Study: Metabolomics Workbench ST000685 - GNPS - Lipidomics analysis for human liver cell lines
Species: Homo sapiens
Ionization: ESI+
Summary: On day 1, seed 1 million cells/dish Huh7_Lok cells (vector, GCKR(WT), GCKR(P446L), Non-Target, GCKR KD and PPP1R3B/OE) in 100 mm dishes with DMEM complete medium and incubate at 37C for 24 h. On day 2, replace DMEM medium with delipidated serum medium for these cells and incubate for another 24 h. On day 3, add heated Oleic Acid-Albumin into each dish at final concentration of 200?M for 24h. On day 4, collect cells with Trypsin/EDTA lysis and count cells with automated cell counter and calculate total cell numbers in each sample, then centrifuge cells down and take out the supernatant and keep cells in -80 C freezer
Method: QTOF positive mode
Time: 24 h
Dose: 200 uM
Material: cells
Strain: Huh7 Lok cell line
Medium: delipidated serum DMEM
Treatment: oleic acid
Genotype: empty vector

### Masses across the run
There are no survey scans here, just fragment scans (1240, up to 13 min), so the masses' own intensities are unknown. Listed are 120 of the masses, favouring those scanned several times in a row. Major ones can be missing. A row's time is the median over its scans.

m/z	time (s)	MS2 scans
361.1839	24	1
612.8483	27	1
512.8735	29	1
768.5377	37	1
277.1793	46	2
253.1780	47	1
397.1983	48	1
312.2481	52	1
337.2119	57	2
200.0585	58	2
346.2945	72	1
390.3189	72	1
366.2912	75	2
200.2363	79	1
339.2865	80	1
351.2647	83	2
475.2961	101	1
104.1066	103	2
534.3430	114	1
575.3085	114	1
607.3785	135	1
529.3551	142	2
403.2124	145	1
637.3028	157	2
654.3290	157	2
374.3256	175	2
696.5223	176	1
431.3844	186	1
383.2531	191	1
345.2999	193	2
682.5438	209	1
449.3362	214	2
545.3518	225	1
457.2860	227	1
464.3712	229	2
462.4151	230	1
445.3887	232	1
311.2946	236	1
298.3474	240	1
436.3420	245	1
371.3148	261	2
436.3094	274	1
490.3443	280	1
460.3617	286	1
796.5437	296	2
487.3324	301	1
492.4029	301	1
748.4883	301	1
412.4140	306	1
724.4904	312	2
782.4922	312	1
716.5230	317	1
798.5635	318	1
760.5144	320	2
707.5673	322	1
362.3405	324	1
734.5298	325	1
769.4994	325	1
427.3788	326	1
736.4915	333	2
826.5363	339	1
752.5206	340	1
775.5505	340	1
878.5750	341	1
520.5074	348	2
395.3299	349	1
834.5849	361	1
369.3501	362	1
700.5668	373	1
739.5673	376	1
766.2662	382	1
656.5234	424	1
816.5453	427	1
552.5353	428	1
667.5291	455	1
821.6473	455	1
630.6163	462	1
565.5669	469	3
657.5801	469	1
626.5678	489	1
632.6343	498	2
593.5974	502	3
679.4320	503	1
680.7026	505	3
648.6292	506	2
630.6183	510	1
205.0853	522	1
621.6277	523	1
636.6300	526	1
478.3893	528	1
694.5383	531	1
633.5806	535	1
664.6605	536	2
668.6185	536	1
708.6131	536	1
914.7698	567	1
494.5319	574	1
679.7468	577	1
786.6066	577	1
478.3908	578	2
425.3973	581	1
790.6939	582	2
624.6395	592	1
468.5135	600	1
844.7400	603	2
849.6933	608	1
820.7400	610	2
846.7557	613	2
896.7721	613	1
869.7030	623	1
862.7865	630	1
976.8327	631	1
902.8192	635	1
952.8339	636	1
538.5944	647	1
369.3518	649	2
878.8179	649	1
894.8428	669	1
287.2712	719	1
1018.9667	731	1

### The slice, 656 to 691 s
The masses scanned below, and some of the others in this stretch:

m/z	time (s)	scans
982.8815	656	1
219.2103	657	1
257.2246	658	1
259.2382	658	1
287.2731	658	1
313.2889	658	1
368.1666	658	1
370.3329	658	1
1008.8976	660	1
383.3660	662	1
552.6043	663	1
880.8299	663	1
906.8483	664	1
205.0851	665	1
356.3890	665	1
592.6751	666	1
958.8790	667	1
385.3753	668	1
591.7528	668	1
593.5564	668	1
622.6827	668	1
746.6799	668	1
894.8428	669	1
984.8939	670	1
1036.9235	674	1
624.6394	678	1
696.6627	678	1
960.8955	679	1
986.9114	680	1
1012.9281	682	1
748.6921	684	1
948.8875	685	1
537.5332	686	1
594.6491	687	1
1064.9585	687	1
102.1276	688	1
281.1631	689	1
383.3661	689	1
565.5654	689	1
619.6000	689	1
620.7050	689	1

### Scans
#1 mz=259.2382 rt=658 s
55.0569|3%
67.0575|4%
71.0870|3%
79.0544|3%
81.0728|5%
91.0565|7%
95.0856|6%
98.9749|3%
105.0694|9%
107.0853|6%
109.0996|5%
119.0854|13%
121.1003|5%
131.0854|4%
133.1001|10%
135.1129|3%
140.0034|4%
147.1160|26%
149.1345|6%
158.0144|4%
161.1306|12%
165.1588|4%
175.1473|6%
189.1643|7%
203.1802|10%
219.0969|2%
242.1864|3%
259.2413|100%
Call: By mass alone: 95.0856 C7H11+. No confident formula. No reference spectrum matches.

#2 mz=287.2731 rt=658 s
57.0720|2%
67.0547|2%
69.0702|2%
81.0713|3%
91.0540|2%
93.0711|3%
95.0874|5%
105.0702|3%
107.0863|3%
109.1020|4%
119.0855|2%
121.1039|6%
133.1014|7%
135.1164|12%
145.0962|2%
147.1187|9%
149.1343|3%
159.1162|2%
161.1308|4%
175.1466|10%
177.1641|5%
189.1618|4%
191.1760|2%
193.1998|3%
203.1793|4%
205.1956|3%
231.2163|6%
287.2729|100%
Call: Ion formula C21H35+; adduct and structure open.

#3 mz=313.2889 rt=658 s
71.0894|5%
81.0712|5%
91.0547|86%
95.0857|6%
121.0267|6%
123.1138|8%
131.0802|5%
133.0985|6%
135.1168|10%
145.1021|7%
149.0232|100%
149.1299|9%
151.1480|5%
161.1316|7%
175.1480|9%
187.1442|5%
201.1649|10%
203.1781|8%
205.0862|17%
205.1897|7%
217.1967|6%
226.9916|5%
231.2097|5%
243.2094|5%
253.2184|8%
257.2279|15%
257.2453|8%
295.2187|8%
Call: Precursor loses C4H8 to 257.2279. By mass alone: 145.1021 C11H13+, 135.1168 C10H15+, 95.0857 C7H11+, 91.0547 C7H7+. No confident formula. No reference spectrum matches.

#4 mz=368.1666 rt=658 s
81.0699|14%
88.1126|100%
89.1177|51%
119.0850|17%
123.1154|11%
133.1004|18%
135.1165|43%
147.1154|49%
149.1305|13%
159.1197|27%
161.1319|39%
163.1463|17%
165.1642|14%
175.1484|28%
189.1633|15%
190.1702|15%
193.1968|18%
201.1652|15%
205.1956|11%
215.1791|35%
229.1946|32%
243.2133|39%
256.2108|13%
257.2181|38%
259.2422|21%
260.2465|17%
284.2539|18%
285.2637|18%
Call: By mass alone: 165.1642 C12H21+, 135.1165 C10H15+, 88.1126 C5H14N+, 81.0699 C6H9+. No confident formula. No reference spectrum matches.

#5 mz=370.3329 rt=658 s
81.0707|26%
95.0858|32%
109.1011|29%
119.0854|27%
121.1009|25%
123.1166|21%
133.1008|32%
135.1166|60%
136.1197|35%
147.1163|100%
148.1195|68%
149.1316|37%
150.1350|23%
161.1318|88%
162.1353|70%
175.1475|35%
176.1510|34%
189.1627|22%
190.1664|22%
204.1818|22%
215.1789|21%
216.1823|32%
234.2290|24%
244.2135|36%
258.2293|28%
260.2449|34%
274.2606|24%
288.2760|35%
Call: By mass alone: 147.1163 C11H15+, 135.1166 C10H15+, 133.1008 C10H13+, 109.1011 C8H13+, 95.0858 C7H11+. No confident formula. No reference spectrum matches.

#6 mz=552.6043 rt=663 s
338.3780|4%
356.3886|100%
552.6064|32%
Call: Ion formula C37H78NO+; adduct and structure open. This scan alone may not settle the call.

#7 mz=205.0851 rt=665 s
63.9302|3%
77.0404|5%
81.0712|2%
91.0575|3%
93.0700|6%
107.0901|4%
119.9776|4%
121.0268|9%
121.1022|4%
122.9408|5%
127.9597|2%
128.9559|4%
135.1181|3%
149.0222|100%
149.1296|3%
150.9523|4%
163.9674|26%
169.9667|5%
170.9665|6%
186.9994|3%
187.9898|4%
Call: Precursor loses C4H8 to 149.0222. Assigned product ions: 149.0222 C8H5O3+, 93.0700 C7H9+. Likely Monobutyl phthalate, CCCCOC(=O)c1ccccc1C(=O)O or a close isomer (C12H14O4, [M+H-H2O]+). Likely class: Benzene and substituted derivatives.
Structure candidates for C12H14O4 [M+H-H2O]+, most likely first: Monobutyl phthalate, CCCCOC(=O)c1ccccc1C(=O)O, p=0.38; none of these, p=0.62

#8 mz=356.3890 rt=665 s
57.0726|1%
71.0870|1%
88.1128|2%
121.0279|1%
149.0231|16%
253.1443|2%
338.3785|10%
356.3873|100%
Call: Precursor loses H2O to 338.3785. Best ion formula, uncertain: C23H50NO+.

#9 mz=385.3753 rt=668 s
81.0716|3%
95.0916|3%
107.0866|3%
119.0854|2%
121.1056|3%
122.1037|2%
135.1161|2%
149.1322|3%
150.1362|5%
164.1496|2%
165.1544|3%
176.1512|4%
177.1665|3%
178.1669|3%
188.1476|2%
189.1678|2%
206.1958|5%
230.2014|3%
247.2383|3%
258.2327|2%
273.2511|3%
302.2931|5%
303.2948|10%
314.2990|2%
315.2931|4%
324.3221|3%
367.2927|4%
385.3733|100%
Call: By mass alone: 149.1322 C11H17+, 119.0854 C9H11+, 107.0866 C8H11+. No confident formula. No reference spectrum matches.

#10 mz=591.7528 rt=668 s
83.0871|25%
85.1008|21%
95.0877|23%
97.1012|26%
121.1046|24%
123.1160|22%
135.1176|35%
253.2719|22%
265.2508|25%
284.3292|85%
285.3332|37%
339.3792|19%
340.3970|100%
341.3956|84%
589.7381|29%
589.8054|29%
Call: By mass alone: 135.1176 C10H15+, 97.1012 C7H13+, 85.1008 C6H13+. No confident formula. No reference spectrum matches.

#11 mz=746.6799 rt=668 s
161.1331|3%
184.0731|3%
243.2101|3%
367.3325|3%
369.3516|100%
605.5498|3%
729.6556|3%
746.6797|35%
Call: Lipid: CE 24:4 (C51H84O2, [M+NH4]+).

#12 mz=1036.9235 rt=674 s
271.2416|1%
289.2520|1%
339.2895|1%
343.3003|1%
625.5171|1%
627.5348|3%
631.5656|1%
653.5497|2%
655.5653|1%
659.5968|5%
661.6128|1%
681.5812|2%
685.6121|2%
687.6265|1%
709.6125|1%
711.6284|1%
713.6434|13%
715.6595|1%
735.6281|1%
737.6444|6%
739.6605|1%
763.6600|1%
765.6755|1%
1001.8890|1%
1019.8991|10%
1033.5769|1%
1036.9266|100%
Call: Precursor loses NH3 to 1019.8991. Best ion formula, uncertain: C67H122NO6+.

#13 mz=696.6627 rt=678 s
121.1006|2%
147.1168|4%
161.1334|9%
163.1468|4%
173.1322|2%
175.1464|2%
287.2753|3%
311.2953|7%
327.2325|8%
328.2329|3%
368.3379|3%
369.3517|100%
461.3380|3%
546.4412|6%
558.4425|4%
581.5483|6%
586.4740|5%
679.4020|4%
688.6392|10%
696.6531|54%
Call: [M+NH4]+ of CE 20:1, C47H82O2 (rule-based lipid annotation).

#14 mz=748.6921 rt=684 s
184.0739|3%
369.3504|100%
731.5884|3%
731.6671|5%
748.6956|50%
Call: [M+NH4]+ of CE 24:3, C51H86O2 (rule-based lipid annotation). The chain is known only by its carbons and double bonds.

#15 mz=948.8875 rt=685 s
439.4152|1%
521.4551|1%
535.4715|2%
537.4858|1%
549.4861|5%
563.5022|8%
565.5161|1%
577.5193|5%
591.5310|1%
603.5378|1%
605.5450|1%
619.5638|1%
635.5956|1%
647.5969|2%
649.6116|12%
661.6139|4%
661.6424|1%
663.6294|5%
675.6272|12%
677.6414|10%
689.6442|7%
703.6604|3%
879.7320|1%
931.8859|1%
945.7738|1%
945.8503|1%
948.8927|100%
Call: Peaks explained: 675.6272 C44H83O4+, 649.6116 C42H81O4+. Best ion formula, uncertain: C60H118NO6+.

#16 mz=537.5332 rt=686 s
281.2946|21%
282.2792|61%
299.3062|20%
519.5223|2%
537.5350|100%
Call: Assigned ions: 299.3062 C18H39N2O+, 282.2792 C18H36NO+, 281.2946 C18H37N2+. Tentatively N-[2-(hexadecanoylamino)ethyl]hexadecanamide, CCCCCCCCCCCCCCCC(=O)NCCNC(=O)CCCCCCCCCCCCCCC or a related isomer (C34H68N2O2, [M+H]+). Likely class: Fatty Acyls.
Structure candidates for C34H68N2O2 [M+H]+, most likely first: N-[2-(hexadecanoylamino)ethyl]hexadecanamide, CCCCCCCCCCCCCCCC(=O)NCCNC(=O)CCCCCCCCCCCCCCC, p=0.42; 2-hexyl-N-[2-(2-hexyldecanoylamino)ethyl]decanamide, CCCCCCCCC(CCCCCC)C(=O)NCCNC(=O)C(CCCCCC)CCCCCCCC, p=0.04; none of these, p=0.54

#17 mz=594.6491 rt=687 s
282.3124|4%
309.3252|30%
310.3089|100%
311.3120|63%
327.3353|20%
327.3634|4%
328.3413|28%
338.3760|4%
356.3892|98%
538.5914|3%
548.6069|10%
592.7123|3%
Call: Precursor loses C2H6O to 548.6069. Best ion formula, uncertain: C40H84NO+. This scan alone may not settle the call.

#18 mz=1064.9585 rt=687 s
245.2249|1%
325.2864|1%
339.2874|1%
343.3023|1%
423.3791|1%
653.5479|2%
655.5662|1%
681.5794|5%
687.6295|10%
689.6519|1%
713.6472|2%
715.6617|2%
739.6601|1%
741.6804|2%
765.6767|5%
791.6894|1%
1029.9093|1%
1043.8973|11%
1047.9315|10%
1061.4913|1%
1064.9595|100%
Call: Precursor loses NH3 to 1047.9315. Peaks explained: 1047.9315 C69H123O6+, 687.6295 C45H83O4+. Best ion formula, uncertain: C69H126NO6+. Likely class: Glycerolipids.

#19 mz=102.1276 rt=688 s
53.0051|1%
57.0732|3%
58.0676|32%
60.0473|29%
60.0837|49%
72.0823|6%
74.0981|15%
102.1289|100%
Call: Best ion formula, uncertain: C6H16N+. Some main peaks are unassigned, so the spectrum may be mixed.

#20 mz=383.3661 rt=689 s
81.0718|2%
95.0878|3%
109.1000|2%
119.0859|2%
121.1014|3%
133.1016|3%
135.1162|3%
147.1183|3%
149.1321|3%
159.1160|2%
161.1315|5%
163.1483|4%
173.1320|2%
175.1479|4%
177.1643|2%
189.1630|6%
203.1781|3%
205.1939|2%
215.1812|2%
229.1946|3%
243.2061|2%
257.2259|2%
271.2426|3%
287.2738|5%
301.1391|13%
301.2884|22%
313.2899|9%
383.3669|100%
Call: Best ion formula, uncertain: C28H47+. This scan alone may not settle the call.

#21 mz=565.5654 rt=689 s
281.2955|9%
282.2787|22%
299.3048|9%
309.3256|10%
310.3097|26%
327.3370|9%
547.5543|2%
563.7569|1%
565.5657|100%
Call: Tentatively N-[2-(hexadecanoylamino)ethyl]octadecanamide, CCCCCCCCCCCCCCCCCC(=O)NCCNC(=O)CCCCCCCCCCCCCCC or a related isomer (C36H72N2O2, [M+H]+).
Structure candidates for C36H72N2O2 [M+H]+, most likely first: N-[2-(hexadecanoylamino)ethyl]octadecanamide, CCCCCCCCCCCCCCCCCC(=O)NCCNC(=O)CCCCCCCCCCCCCCC, p=0.43; none of these, p=0.57

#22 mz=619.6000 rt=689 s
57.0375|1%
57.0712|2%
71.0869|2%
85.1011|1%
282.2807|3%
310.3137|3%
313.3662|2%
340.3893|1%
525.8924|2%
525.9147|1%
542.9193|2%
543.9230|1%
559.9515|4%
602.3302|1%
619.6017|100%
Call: Likely inorganic or metal-containing ion. This scan alone may not settle the call.

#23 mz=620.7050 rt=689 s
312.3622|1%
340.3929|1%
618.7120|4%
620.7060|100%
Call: Best ion formula, uncertain: C43H90N+.

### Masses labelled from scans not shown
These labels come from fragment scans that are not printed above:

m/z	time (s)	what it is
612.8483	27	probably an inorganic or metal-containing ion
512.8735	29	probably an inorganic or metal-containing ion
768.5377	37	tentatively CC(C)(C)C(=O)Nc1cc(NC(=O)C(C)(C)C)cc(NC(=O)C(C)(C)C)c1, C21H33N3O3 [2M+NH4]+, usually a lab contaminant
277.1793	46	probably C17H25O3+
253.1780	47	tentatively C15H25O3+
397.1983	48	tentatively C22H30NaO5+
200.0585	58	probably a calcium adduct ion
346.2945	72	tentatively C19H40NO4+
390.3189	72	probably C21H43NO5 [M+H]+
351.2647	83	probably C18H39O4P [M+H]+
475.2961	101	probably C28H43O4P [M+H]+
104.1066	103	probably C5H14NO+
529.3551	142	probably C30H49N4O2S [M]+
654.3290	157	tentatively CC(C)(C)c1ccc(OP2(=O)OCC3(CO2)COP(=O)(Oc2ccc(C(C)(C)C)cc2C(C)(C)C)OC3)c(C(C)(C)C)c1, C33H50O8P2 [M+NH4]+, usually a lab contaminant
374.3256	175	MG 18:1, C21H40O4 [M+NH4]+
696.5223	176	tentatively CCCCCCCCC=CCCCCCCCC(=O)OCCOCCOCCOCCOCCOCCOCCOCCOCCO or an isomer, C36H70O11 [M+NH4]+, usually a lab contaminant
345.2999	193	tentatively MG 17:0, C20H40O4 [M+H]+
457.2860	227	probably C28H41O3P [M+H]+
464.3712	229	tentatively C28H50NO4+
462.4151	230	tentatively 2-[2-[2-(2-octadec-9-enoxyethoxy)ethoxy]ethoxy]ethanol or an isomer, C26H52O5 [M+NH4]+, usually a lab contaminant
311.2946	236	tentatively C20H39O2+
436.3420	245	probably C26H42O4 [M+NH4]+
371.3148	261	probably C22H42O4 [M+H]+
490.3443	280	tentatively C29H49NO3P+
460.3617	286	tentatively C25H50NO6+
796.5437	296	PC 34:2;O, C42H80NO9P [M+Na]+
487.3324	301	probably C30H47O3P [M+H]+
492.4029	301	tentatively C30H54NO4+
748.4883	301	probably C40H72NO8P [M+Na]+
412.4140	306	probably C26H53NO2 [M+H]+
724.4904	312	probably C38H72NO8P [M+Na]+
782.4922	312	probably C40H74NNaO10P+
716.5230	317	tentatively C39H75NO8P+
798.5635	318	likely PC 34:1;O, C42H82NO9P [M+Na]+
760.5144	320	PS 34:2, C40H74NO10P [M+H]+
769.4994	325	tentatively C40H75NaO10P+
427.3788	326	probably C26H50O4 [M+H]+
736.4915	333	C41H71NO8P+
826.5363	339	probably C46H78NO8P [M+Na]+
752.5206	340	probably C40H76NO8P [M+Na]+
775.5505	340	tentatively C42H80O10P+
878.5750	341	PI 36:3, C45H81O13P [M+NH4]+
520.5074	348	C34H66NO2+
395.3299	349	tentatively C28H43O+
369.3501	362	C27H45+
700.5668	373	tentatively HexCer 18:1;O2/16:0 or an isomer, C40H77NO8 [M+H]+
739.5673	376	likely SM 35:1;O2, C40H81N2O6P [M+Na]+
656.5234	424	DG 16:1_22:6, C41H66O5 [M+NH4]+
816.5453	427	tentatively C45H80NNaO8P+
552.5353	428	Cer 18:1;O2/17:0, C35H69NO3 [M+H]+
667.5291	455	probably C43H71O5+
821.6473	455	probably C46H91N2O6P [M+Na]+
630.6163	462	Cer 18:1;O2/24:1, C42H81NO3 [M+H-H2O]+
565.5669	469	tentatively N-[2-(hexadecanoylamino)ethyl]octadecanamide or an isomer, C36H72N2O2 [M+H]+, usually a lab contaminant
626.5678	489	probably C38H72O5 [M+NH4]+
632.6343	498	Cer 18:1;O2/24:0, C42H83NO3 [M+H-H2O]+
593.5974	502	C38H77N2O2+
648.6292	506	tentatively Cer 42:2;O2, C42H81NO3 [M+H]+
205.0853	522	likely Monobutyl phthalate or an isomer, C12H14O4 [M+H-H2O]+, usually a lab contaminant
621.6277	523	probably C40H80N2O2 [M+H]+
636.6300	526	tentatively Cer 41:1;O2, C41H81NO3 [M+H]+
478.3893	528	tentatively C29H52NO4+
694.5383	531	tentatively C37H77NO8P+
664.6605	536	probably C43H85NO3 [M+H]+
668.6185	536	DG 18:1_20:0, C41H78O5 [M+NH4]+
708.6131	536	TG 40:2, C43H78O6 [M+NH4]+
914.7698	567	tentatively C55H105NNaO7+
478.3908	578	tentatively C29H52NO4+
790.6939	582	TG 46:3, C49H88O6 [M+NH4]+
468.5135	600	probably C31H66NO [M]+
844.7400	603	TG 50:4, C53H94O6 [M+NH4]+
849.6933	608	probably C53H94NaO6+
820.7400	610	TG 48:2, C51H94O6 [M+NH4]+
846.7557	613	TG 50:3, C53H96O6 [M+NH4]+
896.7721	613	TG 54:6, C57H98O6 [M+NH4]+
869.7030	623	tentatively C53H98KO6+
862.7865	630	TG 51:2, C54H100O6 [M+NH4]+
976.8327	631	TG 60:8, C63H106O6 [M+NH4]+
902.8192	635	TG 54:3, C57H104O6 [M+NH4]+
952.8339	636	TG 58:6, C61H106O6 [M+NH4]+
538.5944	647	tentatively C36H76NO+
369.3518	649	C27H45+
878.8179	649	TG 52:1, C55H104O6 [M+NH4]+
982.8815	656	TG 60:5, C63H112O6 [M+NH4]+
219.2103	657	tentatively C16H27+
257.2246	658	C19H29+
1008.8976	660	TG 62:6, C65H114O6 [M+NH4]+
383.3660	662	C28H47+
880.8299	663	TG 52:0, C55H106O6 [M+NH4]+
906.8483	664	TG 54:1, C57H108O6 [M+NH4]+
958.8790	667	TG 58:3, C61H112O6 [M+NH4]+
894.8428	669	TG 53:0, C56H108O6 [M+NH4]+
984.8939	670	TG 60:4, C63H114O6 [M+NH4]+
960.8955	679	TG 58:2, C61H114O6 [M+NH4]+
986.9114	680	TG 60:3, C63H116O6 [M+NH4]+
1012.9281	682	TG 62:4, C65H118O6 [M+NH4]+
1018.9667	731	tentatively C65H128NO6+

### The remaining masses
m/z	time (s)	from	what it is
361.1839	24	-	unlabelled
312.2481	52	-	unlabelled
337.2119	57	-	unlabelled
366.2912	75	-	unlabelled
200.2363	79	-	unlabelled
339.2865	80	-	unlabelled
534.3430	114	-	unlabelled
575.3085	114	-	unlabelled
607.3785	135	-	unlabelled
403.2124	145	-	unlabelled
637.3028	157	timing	probably [M+H]+ of the molecule that gives 654.3290 (C33H50O8P2), usually a lab contaminant
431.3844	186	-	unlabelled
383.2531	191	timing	probably [M+K]+ of the molecule that gives 345.2999 (tentatively MG 17:0)
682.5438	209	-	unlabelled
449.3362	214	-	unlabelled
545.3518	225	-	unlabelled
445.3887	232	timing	probably [M+H]+ of the molecule that gives 462.4151 (C26H52O5), usually a lab contaminant
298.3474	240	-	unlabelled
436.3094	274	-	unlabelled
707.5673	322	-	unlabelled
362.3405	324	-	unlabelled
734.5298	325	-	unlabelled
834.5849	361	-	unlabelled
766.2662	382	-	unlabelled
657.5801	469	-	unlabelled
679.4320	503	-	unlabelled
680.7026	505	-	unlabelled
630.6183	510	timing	probably [M+H-H2O]+ of the molecule that gives 648.6292 (tentatively Cer 42:2;O2)
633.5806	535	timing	probably [M+H-H2O]+ of the molecule that gives 668.6185 (DG 18:1_20:0)
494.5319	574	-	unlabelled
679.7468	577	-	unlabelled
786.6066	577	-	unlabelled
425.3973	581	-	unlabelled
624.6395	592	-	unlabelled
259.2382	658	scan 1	unlabelled
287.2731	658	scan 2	C21H35+
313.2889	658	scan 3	unlabelled
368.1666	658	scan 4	unlabelled
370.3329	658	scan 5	unlabelled
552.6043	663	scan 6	probably C37H78NO+
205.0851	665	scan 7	likely Monobutyl phthalate or an isomer, C12H14O4 [M+H-H2O]+, usually a lab contaminant
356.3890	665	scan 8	tentatively C23H50NO+
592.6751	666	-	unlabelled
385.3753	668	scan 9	unlabelled
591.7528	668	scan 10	unlabelled
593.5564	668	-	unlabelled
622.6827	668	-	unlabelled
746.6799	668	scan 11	CE 24:4, C51H84O2 [M+NH4]+
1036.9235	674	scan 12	tentatively C67H122NO6+
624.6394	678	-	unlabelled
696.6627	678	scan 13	CE 20:1, C47H82O2 [M+NH4]+
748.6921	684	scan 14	CE 24:3, C51H86O2 [M+NH4]+
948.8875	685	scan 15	tentatively C60H118NO6+
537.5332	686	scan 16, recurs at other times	tentatively N-[2-(hexadecanoylamino)ethyl]hexadecanamide or an isomer, C34H68N2O2 [M+H]+, usually a lab contaminant (perhaps background, or a peak's tail)
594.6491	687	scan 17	tentatively C40H84NO+
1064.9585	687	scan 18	tentatively C69H126NO6+
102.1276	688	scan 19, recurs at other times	tentatively C6H16N+ (the spectrum may be mixed) (perhaps background, or a peak's tail)
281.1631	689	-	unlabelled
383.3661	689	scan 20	tentatively C28H47+
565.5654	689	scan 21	tentatively N-[2-(hexadecanoylamino)ethyl]octadecanamide or an isomer, C36H72N2O2 [M+H]+, usually a lab contaminant
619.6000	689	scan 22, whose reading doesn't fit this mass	unlabelled
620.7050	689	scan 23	tentatively C43H90N+
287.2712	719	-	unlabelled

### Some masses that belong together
- At 157 s, 2 masses probably come from one molecule, tentatively CC(C)(C)c1ccc(OP2(=O)OCC3(CO2)COP(=O)(Oc2ccc(C(C)(C)C)cc2C(C)(C)C)OC3)c(C(C)(C)C)c1 (C33H50O8P2), usually a lab contaminant: 654.3290 [M+NH4]+ and 637.3028 [M+H]+.
- At 193 s, 2 masses probably come from one molecule, tentatively MG 17:0 (C20H40O4): 345.2999 [M+H]+ and 383.2531 [M+K]+.
- At 230 s, 2 masses probably come from one molecule, tentatively 2-[2-[2-(2-octadec-9-enoxyethoxy)ethoxy]ethoxy]ethanol or an isomer (C26H52O5), usually a lab contaminant: 462.4151 [M+NH4]+ and 445.3887 [M+H]+.
- At 506 s, 2 masses probably come from one molecule, tentatively Cer 42:2;O2 (C42H81NO3): 648.6292 [M+H]+ and 630.6183 [M+H-H2O]+.
- At 536 s, 2 masses probably come from one molecule, DG 18:1_20:0 (C41H78O5): 668.6185 [M+NH4]+ and 633.5806 [M+H-H2O]+.